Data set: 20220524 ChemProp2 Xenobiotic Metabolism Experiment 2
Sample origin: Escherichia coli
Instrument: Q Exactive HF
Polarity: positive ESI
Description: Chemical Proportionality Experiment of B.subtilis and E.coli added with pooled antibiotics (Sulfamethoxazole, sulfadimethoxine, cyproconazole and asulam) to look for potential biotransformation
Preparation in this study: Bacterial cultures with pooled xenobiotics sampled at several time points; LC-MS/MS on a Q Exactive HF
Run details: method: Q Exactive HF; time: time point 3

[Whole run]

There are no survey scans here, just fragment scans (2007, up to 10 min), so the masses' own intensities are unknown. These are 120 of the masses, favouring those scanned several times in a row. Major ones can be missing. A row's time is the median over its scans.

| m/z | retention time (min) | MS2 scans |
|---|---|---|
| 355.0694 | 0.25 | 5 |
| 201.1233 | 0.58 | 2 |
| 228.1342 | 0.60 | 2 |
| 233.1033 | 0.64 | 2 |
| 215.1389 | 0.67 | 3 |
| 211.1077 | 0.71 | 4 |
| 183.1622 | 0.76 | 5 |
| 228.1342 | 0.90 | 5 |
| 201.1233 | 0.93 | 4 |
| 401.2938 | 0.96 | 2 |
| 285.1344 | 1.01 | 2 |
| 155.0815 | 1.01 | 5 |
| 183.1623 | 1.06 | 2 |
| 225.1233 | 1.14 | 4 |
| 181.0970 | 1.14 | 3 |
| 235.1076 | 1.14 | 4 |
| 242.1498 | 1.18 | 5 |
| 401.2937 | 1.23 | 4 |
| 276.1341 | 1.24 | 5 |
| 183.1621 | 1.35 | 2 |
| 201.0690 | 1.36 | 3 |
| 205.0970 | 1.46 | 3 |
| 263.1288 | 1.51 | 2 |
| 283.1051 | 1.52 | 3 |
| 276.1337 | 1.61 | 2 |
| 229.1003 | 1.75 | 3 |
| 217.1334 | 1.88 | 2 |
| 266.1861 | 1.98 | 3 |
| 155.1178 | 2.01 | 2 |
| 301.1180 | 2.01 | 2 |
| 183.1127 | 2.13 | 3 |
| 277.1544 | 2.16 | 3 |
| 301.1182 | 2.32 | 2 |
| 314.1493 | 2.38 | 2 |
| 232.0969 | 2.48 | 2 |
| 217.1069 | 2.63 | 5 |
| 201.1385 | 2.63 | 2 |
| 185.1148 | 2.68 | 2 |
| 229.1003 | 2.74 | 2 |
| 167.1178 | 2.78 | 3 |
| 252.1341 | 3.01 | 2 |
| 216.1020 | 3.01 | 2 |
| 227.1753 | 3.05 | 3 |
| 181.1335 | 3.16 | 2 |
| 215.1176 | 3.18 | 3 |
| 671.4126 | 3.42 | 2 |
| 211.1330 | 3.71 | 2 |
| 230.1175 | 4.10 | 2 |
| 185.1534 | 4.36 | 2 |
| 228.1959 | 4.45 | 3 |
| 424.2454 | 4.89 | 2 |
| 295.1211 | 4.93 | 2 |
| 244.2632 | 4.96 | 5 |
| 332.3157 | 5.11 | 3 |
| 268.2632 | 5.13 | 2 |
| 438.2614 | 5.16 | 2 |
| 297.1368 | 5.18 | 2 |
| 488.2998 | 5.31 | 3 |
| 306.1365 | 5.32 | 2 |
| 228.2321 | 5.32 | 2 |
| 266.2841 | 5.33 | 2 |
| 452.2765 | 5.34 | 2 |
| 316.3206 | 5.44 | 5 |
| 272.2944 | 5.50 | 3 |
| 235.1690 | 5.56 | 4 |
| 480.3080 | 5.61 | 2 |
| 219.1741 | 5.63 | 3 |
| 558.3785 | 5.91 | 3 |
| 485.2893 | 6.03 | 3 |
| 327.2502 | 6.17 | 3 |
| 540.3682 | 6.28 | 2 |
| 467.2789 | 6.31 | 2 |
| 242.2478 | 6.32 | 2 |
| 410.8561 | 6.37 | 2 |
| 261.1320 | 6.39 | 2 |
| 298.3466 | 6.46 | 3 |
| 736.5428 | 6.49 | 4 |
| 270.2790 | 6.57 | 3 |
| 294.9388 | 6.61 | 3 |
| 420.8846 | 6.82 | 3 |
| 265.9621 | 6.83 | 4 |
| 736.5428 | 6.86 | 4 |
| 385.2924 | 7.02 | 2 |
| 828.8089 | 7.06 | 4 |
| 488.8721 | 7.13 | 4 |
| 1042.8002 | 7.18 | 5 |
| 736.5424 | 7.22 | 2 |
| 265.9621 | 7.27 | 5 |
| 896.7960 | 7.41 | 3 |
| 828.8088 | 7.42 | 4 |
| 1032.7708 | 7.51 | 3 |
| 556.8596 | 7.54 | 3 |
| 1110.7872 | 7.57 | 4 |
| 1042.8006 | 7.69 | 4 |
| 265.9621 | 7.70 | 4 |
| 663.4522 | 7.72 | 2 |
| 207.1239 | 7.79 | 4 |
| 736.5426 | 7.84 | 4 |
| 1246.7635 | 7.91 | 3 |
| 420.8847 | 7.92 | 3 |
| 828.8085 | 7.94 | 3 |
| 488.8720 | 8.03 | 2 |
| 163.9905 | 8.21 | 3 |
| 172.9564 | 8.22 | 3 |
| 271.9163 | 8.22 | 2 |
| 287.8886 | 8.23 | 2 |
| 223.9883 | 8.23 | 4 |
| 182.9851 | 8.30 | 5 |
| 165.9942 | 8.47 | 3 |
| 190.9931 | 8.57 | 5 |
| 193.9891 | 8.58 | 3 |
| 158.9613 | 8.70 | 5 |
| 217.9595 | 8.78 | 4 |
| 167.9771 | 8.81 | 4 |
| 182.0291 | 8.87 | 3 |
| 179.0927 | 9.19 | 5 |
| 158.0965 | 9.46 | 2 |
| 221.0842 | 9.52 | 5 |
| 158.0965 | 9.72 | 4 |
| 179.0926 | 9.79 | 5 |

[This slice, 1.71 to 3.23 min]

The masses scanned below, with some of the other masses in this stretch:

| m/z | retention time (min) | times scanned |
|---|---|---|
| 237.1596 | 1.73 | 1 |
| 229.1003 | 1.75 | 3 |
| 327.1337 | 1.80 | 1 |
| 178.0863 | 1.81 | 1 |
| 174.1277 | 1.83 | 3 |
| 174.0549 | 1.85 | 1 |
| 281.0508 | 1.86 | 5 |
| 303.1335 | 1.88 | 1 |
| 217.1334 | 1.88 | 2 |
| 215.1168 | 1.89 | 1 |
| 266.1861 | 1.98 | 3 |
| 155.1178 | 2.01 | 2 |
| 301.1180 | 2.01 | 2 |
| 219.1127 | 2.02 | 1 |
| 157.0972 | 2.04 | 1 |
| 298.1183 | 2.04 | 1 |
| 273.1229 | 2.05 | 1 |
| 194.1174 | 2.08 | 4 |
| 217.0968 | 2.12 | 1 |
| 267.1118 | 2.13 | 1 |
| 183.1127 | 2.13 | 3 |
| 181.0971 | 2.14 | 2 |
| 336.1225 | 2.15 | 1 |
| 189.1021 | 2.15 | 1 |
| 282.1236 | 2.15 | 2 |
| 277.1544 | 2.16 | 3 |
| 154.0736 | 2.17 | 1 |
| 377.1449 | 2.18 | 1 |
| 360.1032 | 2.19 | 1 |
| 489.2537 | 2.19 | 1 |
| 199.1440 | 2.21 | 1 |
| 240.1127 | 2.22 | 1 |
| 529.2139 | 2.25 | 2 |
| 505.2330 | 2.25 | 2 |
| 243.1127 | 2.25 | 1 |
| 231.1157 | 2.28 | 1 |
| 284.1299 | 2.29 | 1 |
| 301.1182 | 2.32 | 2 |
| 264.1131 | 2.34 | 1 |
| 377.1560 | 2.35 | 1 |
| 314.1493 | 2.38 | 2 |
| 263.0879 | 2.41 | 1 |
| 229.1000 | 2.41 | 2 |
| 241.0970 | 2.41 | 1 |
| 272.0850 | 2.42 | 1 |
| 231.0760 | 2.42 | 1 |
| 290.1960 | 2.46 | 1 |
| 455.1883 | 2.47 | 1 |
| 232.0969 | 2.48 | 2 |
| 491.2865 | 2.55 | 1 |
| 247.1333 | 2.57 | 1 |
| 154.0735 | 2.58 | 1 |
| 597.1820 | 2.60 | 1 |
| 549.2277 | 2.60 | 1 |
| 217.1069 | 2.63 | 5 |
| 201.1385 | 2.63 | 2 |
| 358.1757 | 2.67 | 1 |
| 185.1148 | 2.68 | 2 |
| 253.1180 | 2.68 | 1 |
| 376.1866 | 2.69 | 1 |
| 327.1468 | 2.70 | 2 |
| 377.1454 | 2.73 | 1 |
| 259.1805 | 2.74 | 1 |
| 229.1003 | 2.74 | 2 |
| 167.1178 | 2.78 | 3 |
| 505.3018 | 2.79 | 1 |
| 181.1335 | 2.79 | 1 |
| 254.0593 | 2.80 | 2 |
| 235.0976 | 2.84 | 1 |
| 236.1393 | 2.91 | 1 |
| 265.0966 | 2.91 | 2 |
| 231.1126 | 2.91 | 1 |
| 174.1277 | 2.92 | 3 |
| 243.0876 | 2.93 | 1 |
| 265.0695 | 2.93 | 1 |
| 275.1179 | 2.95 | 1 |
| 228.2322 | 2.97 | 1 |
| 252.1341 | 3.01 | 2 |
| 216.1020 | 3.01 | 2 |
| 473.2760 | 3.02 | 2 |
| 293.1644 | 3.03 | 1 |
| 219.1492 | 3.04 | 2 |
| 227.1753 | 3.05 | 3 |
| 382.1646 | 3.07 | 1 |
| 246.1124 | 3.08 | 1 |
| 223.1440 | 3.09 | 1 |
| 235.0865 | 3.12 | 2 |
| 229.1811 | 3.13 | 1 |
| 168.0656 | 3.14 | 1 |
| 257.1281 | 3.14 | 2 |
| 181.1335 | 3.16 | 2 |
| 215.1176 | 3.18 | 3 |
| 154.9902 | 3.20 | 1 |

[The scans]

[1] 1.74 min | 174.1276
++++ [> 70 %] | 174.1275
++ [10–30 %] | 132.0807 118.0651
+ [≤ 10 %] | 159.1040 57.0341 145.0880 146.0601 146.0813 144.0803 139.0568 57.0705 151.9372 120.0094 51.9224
Likely 2,2,4-Trimethyl-1,2-dihydroquinoline, CC1=CC(C)(C)Nc2ccccc21 (C12H15N, [M+H]+). Estimated probability 0.76.
Possible structures for C12H15N [M+H]+ (probability):
2,2,4-Trimethyl-1,2-dihydroquinoline, CC1=CC(C)(C)Nc2ccccc21 (0.76)
something else (0.24)
Peak formulas, by exact mass:
174.1275: precursor
159.1040: C11H13N+•
145.0880: C10H11N+•
144.0803: C10H10N+ loss of C2H6
132.0807: C9H10N+ loss of C3H6
118.0651: C8H8N+ loss of C4H8
57.0705: C4H9+

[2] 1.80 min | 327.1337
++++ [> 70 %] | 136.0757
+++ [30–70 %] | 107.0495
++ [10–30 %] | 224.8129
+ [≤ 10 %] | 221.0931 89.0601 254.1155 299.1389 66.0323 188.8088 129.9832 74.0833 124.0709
[M+H]+ of C18H18N2O4; probably O=C1NC(Cc2ccc(O)cc2)C(=O)NC1Cc1ccc(O)cc1 or a near isomer. Estimated probability 0.76. Class: Carboxylic acids and derivatives.
Peak formulas, by exact mass:
299.1389: C17H19N2O3+ loss of CO
221.0931: C11H13N2O3+
136.0757: C8H10NO+
107.0495: C7H7O+

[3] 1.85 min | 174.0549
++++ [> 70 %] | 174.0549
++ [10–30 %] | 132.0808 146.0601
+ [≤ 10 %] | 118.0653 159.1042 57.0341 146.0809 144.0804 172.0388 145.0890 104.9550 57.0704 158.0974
Best ion formula, uncertain: C10H8NO2+.

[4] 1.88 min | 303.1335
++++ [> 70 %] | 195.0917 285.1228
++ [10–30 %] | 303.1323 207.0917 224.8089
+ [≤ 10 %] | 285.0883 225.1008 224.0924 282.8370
[M+H]+ of C16H18N2O4; best candidate, uncertain: Aspergillspin B, OCC(O)C(O)CC(O)c1nccc2c1[nH]c1ccccc12. Estimated probability 0.54.
Possible structures for C16H18N2O4 [M+H]+ (probability):
Aspergillspin B, OCC(O)C(O)CC(O)c1nccc2c1[nH]c1ccccc12 (0.54)
something else (0.46)
Peak formulas, by exact mass:
303.1323: precursor
285.1228: C16H17N2O3+ loss of H2O
224.0924: C11H14NO4+ loss of C5H5N
207.0917: C14H11N2+
195.0917: C13H11N2+

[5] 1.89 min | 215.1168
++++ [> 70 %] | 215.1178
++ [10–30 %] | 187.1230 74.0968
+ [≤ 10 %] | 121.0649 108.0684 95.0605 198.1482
Ion C13H15N2O+, likely [M+H]+ of C13H14N2O; structure open. Estimated probability 0.83.
Peak formulas, by exact mass:
215.1178: precursor
187.1230: C12H15N2+ loss of CO
121.0649: C8H9O+ loss of C5H6N2
108.0684: C6H8N2+•
95.0605: C5H7N2+

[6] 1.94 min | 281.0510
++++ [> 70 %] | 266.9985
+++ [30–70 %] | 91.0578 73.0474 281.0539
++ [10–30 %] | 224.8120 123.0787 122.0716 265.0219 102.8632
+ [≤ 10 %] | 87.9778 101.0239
Reads as siloxane background ion. Estimated probability 0.95.

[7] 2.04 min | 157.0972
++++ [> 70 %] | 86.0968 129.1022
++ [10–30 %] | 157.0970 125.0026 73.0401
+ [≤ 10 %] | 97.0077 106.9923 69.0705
Ion C7H13N2O2+, likely [M+H]+ of C7H12N2O2; structure open. Estimated probability 0.73.
Possible structures (probability):
5-isobutylhydantoin, CC(C)CC1NC(=O)NC1=O as [M+H]+ (0.14)
5-butan-2-ylimidazolidine-2,4-dione, CCC(C)C1NC(=O)NC1=O as [M+H]+ (0.05)
CC(C)CC(NC(N)=O)C(=O)O as [M+H-H2O]+ (0.04)
something else (0.77)
Peak formulas, by exact mass:
157.0970: precursor
129.1022: C6H13N2O+ loss of CO
86.0968: C5H12N+ loss of C2HNO2
73.0401: C2H5N2O+ loss of C5H8O

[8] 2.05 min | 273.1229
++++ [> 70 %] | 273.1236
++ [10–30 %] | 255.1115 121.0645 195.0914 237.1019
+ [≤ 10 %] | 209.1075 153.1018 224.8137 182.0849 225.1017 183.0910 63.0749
Ion C15H17N2O3+, likely [M+H]+ of C15H16N2O3; structure open. Estimated probability 0.95. Class: Harmala alkaloids.
Possible structures for C15H16N2O3 [M+H]+ (probability):
4-(9H-Pyrido[3,4-b]indol-1-yl)-1,2,4-butanetriol, OCC(O)CC(O)c1nccc2c1[nH]c1ccccc12 (0.37)
something else (0.63)
Peak formulas, by exact mass:
273.1236: precursor
237.1019: C15H13N2O+ loss of 2 H2O
225.1017: C14H13N2O+ loss of CH4O2
209.1075: C14H13N2+ loss of CH2O2 + H2O
195.0914: C13H11N2+ loss of C2H6O3
183.0910: C12H11N2+ loss of C3H6O3
153.1018: C8H13N2O+
121.0645: C8H9O+

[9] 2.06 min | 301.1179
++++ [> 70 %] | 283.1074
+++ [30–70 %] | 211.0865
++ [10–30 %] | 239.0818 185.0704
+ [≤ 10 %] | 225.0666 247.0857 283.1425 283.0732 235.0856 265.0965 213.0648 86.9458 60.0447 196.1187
[M+H]+ of C16H16N2O4; best candidate, uncertain: 3,4,5-trihydroxy-1-(9H-pyrido[3,4-b]indol-1-yl)pentan-1-one, O=C(CC(O)C(O)CO)c1nccc2c1[nH]c1ccccc12. Estimated probability 0.63. Class: Harmala alkaloids.
Possible structures for C16H16N2O4 [M+H]+ (probability):
3,4,5-trihydroxy-1-(9H-pyrido[3,4-b]indol-1-yl)pentan-1-one, O=C(CC(O)C(O)CO)c1nccc2c1[nH]c1ccccc12 (0.63)
3,4,5-trihydroxy-2-(9H-pyrido[3,4-b]indol-1-yl)pentanal, O=CC(c1nccc2c1[nH]c1ccccc12)C(O)C(O)CO (0.03)
something else (0.34)
Peak formulas, by exact mass:
283.1074: C16H15N2O3+ loss of H2O
265.0965: C16H13N2O2+ loss of 2 H2O
247.0857: C16H11N2O+ loss of 3 H2O
239.0818: C14H11N2O2+ loss of C2H6O2
225.0666: C13H9N2O2+ loss of C3H8O2
211.0865: C13H11N2O+ loss of C3H6O3
185.0704: C11H9N2O+

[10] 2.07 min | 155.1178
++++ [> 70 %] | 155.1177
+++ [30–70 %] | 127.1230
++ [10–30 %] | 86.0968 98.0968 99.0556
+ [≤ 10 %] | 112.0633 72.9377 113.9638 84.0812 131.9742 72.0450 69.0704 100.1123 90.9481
Ion C8H15N2O+, likely [M+H]+ of C8H14N2O; structure open. Estimated probability 0.75.
Peak formulas, by exact mass:
155.1177: precursor
127.1230: C7H15N2+ loss of CO
100.1123: C6H14N+ loss of C2HNO
99.0556: C4H7N2O+ loss of C4H8
98.0968: C6H12N+ loss of C2H3NO
86.0968: C5H12N+ loss of C3H3NO
84.0812: C5H10N+ loss of C3H5NO
72.0450: C3H6NO+ loss of C5H9N
69.0704: C5H9+ loss of C3H6N2O

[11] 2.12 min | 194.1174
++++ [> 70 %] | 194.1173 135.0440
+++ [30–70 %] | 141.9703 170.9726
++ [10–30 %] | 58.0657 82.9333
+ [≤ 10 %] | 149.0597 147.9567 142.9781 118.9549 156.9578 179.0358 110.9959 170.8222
Composition C11H16NO2+; not identified further. A better scan would help confirm this. Estimated probability 0.98.
Peak formulas, by exact mass:
194.1173: precursor
149.0597: C9H9O2+ loss of C2H7N
135.0440: C8H7O2+ loss of C3H9N
58.0657: C3H8N+

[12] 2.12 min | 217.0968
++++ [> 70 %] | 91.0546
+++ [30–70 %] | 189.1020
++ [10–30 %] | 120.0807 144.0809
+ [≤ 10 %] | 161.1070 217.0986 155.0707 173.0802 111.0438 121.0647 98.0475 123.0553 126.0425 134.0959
[M+H]+ of C12H12N2O2; best candidate, uncertain: Cyclo-(dehydroAla-Phe), C=C1NC(=O)C(Cc2ccccc2)NC1=O. Estimated probability 0.62.
Possible structures for C12H12N2O2 [M+H]+ (probability):
Cyclo-(dehydroAla-Phe), C=C1NC(=O)C(Cc2ccccc2)NC1=O (0.62)
something else (0.38)
Peak formulas, by exact mass:
217.0986: precursor
189.1020: C11H13N2O+ loss of CO
161.1070: C10H13N2+ loss of C2O2
144.0809: C10H10N+ loss of C2H3NO2
120.0807: C8H10N+ loss of C4H3NO2
111.0438: C6H7O2+
91.0546: C7H7+

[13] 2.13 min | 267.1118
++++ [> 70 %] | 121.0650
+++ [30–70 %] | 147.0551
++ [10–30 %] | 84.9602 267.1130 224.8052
Ion C16H15N2O2+, likely [M+H]+ of C16H14N2O2; structure open. A better scan would help confirm this. Estimated probability 0.74.
Possible structures for C16H14N2O2 [M+H]+ (probability):
O=c1c2ccccc2ncn1CCc1ccc(O)cc1 (in silico) (0.10)
3-[2-(4-hydroxyphenyl)ethylimino]-1H-indol-2-one, O=C1Nc2ccccc2C1=NCCc1ccc(O)cc1 (0.04)
4-(2-quinazolin-4-yloxyethyl)phenol, Oc1ccc(CCOc2ncnc3ccccc23)cc1 (0.03)
something else (0.83)
Peak formulas, by exact mass:
267.1130: precursor
147.0551: C8H7N2O+
121.0650: C8H9O+

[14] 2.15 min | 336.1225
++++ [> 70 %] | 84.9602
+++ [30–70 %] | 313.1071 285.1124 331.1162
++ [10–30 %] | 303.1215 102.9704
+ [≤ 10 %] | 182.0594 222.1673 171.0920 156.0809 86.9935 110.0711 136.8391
Probably not a sample metabolite as such: calcium adduct ion, CaC14H22N3O4+. Estimated probability 0.66.

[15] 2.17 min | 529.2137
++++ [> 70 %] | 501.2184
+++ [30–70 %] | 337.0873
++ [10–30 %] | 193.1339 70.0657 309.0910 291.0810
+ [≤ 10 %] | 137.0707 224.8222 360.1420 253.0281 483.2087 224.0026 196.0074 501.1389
Neutral losses: CO to 501.2184. Small ions: 137.0707 C7H9N2O+, 70.0657 C4H8N+. Commonly read as 70.0657 (proline immonium), though other structures fit. No formula scored well. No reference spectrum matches.

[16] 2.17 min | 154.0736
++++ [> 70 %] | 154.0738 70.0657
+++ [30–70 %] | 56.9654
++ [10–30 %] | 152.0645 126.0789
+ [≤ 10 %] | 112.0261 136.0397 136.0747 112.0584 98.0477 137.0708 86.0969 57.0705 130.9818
Neutral losses: CO to 126.0789. Small ions: 137.0708 C7H9N2O+. No formula scored well. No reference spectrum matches.

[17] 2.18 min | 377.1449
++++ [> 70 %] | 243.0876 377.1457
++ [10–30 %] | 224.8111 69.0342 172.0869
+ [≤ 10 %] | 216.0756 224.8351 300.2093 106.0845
Likely Riboflavin, Cc1cc2nc3c(=O)[nH]c(=O)nc-3n(CC(O)C(O)C(O)CO)c2cc1C (C17H20N4O6, [M+H]+). Estimated probability 0.87. Class: Pteridines and derivatives.
Possible structures for C17H20N4O6 [M+H]+ (probability):
Riboflavin, Cc1cc2nc3c(=O)[nH]c(=O)nc-3n(CC(O)C(O)C(O)CO)c2cc1C (0.87)
something else (0.13)
Peak formulas, by exact mass:
377.1457: precursor
243.0876: C12H11N4O2+ from *n1c2nc(=O)[nH]c(=O)c-2nc2cc(C)c(C)cc21
172.0869: C10H10N3+
69.0342: C4H5O+

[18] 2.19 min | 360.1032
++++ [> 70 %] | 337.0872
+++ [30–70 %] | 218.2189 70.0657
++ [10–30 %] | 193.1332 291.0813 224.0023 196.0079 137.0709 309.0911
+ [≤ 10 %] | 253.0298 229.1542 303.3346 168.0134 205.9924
Small ions: 137.0709 C7H9N2O+, 70.0657 C4H8N+. Commonly read as 70.0657 (proline immonium), though other structures fit. No formula scored well. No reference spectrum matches.

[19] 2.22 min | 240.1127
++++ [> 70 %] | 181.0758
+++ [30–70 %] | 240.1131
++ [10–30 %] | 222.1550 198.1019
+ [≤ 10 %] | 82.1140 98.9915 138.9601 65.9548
Ion C14H14N3O+, likely [M+H]+ of C14H13N3O; structure open. Estimated probability 0.78.
Peak formulas, by exact mass:
240.1131: precursor
198.1019: C12H12N3+ loss of C2H2O
181.0758: C12H9N2+ loss of C2H5NO

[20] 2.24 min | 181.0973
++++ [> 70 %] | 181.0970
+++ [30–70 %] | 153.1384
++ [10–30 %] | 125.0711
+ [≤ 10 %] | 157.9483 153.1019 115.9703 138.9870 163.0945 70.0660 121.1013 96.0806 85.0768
Best ion formula, uncertain: C9H13N2O2+. A better scan would help confirm this.

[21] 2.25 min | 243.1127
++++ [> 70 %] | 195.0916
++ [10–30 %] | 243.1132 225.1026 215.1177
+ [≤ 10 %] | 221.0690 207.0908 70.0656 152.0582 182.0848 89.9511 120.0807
[M+H]+ of C14H14N2O2; best candidate, uncertain: Fusarindole C, OCCC(O)c1nccc2c1[nH]c1ccccc12. Estimated probability 0.67.
Possible structures for C14H14N2O2 [M+H]+ (probability):
Fusarindole C, OCCC(O)c1nccc2c1[nH]c1ccccc12 (0.67)
something else (0.33)
Peak formulas, by exact mass:
243.1132: precursor
225.1026: C14H13N2O+ loss of H2O
215.1177: C13H15N2O+ loss of CO
207.0908: C14H11N2+ loss of 2 H2O
195.0916: C13H11N2+ loss of CH4O2
70.0656: C4H8N+

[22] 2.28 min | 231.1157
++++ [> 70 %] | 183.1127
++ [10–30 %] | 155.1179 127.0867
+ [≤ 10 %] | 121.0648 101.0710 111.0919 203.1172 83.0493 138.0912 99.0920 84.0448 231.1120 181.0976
[M+H]+ of C10H18N2O2S; probably 3-(2-methylsulfanylethyl)-6-propan-2-ylpiperazine-2,5-dione, CSCCC1NC(=O)C(C(C)C)NC1=O or a near isomer. Estimated probability 0.73. Class: Carboximidic acids and derivatives.
Peak formulas, by exact mass:
183.1127: C9H15N2O2+ loss of CH4S
155.1179: C8H15N2O+ loss of C2H4OS
127.0867: C6H11N2O+
121.0648: C8H9O+

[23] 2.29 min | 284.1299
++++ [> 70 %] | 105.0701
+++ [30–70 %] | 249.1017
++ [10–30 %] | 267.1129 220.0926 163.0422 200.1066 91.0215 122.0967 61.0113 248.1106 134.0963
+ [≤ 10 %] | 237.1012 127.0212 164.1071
Ion C14H22NO3S+, likely [M+H]+ of C14H21NO3S; structure open. Estimated probability 0.84.
Peak formulas, by exact mass:
248.1106: C14H18NOS+ loss of 2 H2O
220.0926: C13H16OS+•
200.1066: C13H14NO+
164.1071: C10H14NO+
163.0422: C6H11O3S+
134.0963: C9H12N+
127.0212: C6H7OS+
122.0967: C8H12N+
105.0701: C8H9+
91.0215: C3H7OS+
61.0113: C2H5S+

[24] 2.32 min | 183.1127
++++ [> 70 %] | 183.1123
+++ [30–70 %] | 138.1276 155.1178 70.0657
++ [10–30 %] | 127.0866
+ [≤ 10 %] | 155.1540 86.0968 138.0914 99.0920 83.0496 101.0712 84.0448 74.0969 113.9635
Best ion formula, uncertain: C9H15N2O2+. May be an in-source fragment. Estimated probability 0.59.
Peak formulas, by exact mass:
183.1123: precursor
155.1178: C8H15N2O+ loss of CO
138.0914: C8H12NO+ loss of CH3NO
127.0866: C6H11N2O+ loss of C3H4O
101.0712: C4H9N2O+ loss of C5H6O
99.0920: C5H11N2+ loss of C4H4O2
86.0968: C5H12N+ loss of C4H3NO2
84.0448: C4H6NO+ loss of C5H9NO
83.0496: C5H7O+
74.0969: C4H12N+
70.0657: C4H8N+

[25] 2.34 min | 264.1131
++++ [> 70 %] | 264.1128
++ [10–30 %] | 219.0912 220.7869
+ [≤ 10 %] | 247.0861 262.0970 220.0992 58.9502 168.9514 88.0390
Best ion formula, uncertain: C16H14N3O+. Estimated probability 0.80.
Peak formulas, by exact mass:
264.1128: precursor
247.0861: C16H11N2O+ loss of NH3
220.0992: C15H12N2+•
219.0912: C15H11N2+ loss of CH3NO

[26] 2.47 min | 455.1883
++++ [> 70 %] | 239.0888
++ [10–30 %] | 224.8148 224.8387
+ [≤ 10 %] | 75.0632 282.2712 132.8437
Best ion formula, uncertain: C20H32NaO10+. Estimated probability 0.65.
Peak formulas, by exact mass:
239.0888: C10H16NaO5+

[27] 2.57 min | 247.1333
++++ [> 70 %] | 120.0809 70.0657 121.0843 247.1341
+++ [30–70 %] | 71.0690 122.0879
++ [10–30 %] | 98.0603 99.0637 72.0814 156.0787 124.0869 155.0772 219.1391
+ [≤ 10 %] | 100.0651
Neutral losses: CO to 219.1391. Small ions: 124.0869 C6H10N3+, 98.0603 C5H8NO+, 72.0814 C4H10N+. No formula scored well. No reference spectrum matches.

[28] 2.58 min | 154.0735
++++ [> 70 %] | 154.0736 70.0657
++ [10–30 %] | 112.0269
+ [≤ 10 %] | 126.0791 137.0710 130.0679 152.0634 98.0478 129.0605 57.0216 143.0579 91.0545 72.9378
Neutral losses: C3H6 to 112.0269. Small ions: 137.0710 C7H9N2O+. No formula scored well. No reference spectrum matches.

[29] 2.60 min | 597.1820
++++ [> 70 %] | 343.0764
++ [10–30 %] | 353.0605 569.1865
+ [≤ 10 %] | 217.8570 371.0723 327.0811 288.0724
Neutral losses: CO to 569.1865. Formula candidates: C28H29N4O11+ 0.12. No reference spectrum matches.

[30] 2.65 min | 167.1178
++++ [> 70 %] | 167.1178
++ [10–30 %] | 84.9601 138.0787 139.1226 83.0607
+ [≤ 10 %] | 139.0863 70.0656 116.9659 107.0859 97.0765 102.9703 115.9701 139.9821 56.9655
Ion C9H15N2O+, likely [M+H]+ of C9H14N2O; structure open. Estimated probability 0.87.
Possible structures for C9H14N2O [M+H]+ (probability):
CCC(C)c1nccnc1OC (0.24)
CCC(C)c1cnc(C)c(O)n1 (in silico) (0.03)
CCC(C)c1ncc(C)[nH]c1=O (in silico) (0.03)
something else (0.70)
Peak formulas, by exact mass:
167.1178: precursor
139.1226: C8H15N2+ loss of CO
139.0863: C7H11N2O+ loss of C2H4
138.0787: C7H10N2O+•
107.0859: C8H11+ loss of CH4N2O
97.0765: C5H9N2+ loss of C4H6O
83.0607: C4H7N2+ loss of C5H8O
70.0656: C4H8N+ loss of C5H7NO

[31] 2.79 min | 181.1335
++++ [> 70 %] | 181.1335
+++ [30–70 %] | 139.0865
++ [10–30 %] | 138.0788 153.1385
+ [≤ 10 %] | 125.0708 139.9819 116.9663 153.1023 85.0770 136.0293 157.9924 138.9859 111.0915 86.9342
Ion C10H17N2O+, likely [M+H]+ of C10H16N2O; structure open. Estimated probability 0.88. Class: Diazines.
Peak formulas, by exact mass:
181.1335: precursor
153.1385: C9H17N2+ loss of CO
153.1023: C8H13N2O+ loss of C2H4
139.0865: C7H11N2O+ loss of C3H6
138.0788: C7H10N2O+•
125.0708: C6H9N2O+ loss of C4H8
85.0770: C4H9N2+ loss of C6H8O

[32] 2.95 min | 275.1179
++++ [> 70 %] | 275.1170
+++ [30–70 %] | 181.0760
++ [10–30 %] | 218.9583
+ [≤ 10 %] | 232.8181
Ion C18H15N2O+, likely [M+H]+ of C18H14N2O; structure open. Estimated probability 0.81.
Possible structures for C18H14N2O [M+H]+ (probability):
Marinoquinoline D, Oc1ccc(Cc2nc3ccccc3c3cc[nH]c23)cc1 (0.24)
something else (0.76)
Peak formulas, by exact mass:
275.1170: precursor
181.0760: C12H9N2+ loss of C6H6O

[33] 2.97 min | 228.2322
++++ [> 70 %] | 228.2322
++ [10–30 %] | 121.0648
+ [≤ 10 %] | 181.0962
Composition C14H30NO+; not identified further. A better scan would help confirm this.

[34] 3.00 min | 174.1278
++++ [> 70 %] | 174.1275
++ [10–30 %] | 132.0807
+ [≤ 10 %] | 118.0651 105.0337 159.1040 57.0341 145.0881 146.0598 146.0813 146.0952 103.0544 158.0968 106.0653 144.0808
[M+H]+ of C12H15N; probably 2,2,4-Trimethyl-1,2-dihydroquinoline, CC1=CC(C)(C)Nc2ccccc21 or a near isomer. Estimated probability 0.73.
Possible structures for C12H15N [M+H]+ (probability):
2,2,4-Trimethyl-1,2-dihydroquinoline, CC1=CC(C)(C)Nc2ccccc21 (0.37)
something else (0.63)
Peak formulas, by exact mass:
174.1275: precursor
159.1040: C11H13N+•
158.0968: C11H12N+ loss of CH4
145.0881: C10H11N+•
144.0808: C10H10N+ loss of C2H6
132.0807: C9H10N+ loss of C3H6
118.0651: C8H8N+ loss of C4H8
106.0653: C7H8N+ loss of C5H8
103.0544: C8H7+ loss of C4H9N

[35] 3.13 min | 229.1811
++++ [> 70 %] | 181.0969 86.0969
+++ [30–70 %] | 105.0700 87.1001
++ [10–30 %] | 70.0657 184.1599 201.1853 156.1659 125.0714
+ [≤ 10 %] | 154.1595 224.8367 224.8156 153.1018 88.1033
Neutral losses: CO to 201.1853, CH3NO to 184.1599. Small ions: 154.1595 C10H20N+. No formula scored well. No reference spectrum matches.

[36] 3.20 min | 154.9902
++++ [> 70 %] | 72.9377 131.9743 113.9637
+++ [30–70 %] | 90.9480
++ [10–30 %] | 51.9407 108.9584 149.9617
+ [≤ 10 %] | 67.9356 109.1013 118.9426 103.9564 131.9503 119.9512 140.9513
Reads as inorganic or metal-containing ion. Estimated probability 0.80.

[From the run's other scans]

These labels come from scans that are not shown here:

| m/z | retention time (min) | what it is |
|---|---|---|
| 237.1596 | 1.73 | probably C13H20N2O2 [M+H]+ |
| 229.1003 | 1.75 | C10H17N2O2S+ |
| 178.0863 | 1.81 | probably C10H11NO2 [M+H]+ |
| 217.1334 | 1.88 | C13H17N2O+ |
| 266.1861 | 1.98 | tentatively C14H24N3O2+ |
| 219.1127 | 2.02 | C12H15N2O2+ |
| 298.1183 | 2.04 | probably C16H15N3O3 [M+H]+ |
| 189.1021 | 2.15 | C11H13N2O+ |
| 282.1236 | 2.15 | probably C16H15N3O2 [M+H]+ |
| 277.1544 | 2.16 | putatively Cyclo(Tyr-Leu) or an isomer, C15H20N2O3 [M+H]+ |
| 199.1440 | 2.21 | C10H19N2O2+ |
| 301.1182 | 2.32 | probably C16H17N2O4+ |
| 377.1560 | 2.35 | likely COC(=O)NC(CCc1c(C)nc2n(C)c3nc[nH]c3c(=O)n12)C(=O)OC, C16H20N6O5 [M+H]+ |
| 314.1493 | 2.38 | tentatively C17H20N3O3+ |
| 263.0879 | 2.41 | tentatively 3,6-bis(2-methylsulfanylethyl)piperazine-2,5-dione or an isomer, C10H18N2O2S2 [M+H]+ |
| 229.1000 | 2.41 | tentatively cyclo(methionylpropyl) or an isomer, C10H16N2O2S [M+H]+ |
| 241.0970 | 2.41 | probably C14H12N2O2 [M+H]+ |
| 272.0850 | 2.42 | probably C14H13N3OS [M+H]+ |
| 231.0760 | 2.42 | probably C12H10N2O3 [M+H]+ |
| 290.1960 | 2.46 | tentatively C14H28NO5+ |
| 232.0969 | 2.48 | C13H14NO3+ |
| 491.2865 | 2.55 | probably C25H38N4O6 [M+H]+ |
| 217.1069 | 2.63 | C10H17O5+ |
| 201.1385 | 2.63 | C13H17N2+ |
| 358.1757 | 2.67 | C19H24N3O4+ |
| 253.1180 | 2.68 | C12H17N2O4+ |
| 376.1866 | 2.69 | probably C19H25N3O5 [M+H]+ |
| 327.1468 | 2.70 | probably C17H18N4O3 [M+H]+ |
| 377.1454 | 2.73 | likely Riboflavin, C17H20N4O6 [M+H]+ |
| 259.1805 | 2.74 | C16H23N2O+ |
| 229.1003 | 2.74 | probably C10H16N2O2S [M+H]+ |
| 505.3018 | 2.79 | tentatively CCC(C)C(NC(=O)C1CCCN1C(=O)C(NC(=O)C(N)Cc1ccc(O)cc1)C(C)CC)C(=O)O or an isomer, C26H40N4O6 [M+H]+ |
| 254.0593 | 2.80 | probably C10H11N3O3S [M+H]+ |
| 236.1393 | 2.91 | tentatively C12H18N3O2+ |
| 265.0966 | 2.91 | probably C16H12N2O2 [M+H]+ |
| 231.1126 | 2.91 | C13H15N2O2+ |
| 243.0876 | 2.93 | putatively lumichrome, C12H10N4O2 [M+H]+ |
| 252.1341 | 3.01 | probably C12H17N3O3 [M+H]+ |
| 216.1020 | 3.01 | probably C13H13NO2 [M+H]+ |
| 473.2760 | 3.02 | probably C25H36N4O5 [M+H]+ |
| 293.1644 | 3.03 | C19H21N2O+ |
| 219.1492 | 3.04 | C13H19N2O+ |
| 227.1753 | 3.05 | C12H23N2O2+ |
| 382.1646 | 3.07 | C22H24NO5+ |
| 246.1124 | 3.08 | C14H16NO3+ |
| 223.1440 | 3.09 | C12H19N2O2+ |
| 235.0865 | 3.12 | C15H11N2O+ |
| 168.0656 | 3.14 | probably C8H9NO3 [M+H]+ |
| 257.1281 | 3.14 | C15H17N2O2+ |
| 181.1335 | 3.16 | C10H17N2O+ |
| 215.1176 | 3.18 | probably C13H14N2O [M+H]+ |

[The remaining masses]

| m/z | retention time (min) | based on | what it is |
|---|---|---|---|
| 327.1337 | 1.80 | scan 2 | likely O=C1NC(Cc2ccc(O)cc2)C(=O)NC1Cc1ccc(O)cc1 or an isomer, C18H18N2O4 [M+H]+ |
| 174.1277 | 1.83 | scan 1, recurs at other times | likely 2,2,4-Trimethyl-1,2-dihydroquinoline, C12H15N [M+H]+, usually a lab contaminant (perhaps background, or a peak's tail) |
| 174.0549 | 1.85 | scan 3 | tentatively C10H8NO2+ |
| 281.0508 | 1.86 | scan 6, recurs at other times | probably a siloxane background ion (perhaps background, or a peak's tail) |
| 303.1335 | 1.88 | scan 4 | tentatively Aspergillspin B, C16H18N2O4 [M+H]+ |
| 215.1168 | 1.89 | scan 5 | probably C13H14N2O [M+H]+ |
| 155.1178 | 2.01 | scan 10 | probably C8H14N2O [M+H]+ |
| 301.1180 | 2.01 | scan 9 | tentatively 3,4,5-trihydroxy-1-(9H-pyrido[3,4-b]indol-1-yl)pentan-1-one, C16H16N2O4 [M+H]+ |
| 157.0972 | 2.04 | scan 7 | probably C7H12N2O2 [M+H]+ |
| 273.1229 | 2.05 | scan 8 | probably C15H16N2O3 [M+H]+ |
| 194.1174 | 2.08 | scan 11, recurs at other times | probably C11H16NO2+ (perhaps background, or a peak's tail) |
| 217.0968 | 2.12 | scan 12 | tentatively Cyclo-(dehydroAla-Phe), C12H12N2O2 [M+H]+ |
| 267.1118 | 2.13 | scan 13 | probably C16H14N2O2 [M+H]+ |
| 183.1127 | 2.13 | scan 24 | tentatively C9H15N2O2+ |
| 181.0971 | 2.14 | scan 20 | tentatively C9H13N2O2+ |
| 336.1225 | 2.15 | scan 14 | probably a calcium adduct ion |
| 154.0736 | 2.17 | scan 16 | unlabelled |
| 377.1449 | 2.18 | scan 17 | likely Riboflavin, C17H20N4O6 [M+H]+ |
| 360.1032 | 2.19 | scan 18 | unlabelled |
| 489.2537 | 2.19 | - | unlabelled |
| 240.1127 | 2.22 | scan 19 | probably C14H13N3O [M+H]+ |
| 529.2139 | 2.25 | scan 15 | unlabelled |
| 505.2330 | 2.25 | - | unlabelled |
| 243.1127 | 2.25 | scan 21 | tentatively Fusarindole C, C14H14N2O2 [M+H]+ |
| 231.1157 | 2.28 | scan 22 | likely 3-(2-methylsulfanylethyl)-6-propan-2-ylpiperazine-2,5-dione or an isomer, C10H18N2O2S [M+H]+ |
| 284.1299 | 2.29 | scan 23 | probably C14H21NO3S [M+H]+ |
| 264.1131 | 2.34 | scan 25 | tentatively C16H14N3O+ |
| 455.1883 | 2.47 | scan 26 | tentatively C20H32NaO10+ |
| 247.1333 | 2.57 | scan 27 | unlabelled |
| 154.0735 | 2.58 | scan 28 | unlabelled |
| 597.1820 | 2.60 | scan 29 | unlabelled |
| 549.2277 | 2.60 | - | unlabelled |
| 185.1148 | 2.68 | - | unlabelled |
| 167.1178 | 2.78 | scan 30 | probably C9H14N2O [M+H]+ |
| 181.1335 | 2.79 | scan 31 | probably C10H16N2O [M+H]+ |
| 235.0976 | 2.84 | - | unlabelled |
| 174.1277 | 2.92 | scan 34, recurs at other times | likely 2,2,4-Trimethyl-1,2-dihydroquinoline or an isomer, C12H15N [M+H]+, usually a lab contaminant (perhaps background, or a peak's tail) |
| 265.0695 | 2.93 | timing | probably [M+Na]+ of the molecule that gives 243.0876 (putatively lumichrome) |
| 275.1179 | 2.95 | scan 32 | probably C18H14N2O [M+H]+ |
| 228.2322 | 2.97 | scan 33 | probably C14H30NO+ |
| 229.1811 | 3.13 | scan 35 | unlabelled |
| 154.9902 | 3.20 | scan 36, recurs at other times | probably an inorganic or metal-containing ion (perhaps background, or a peak's tail) |

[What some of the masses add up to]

- At 2.93 min, 2 masses probably come from one molecule, putatively lumichrome (C12H10N4O2): 243.0876 [M+H]+ and 265.0695 [M+Na]+.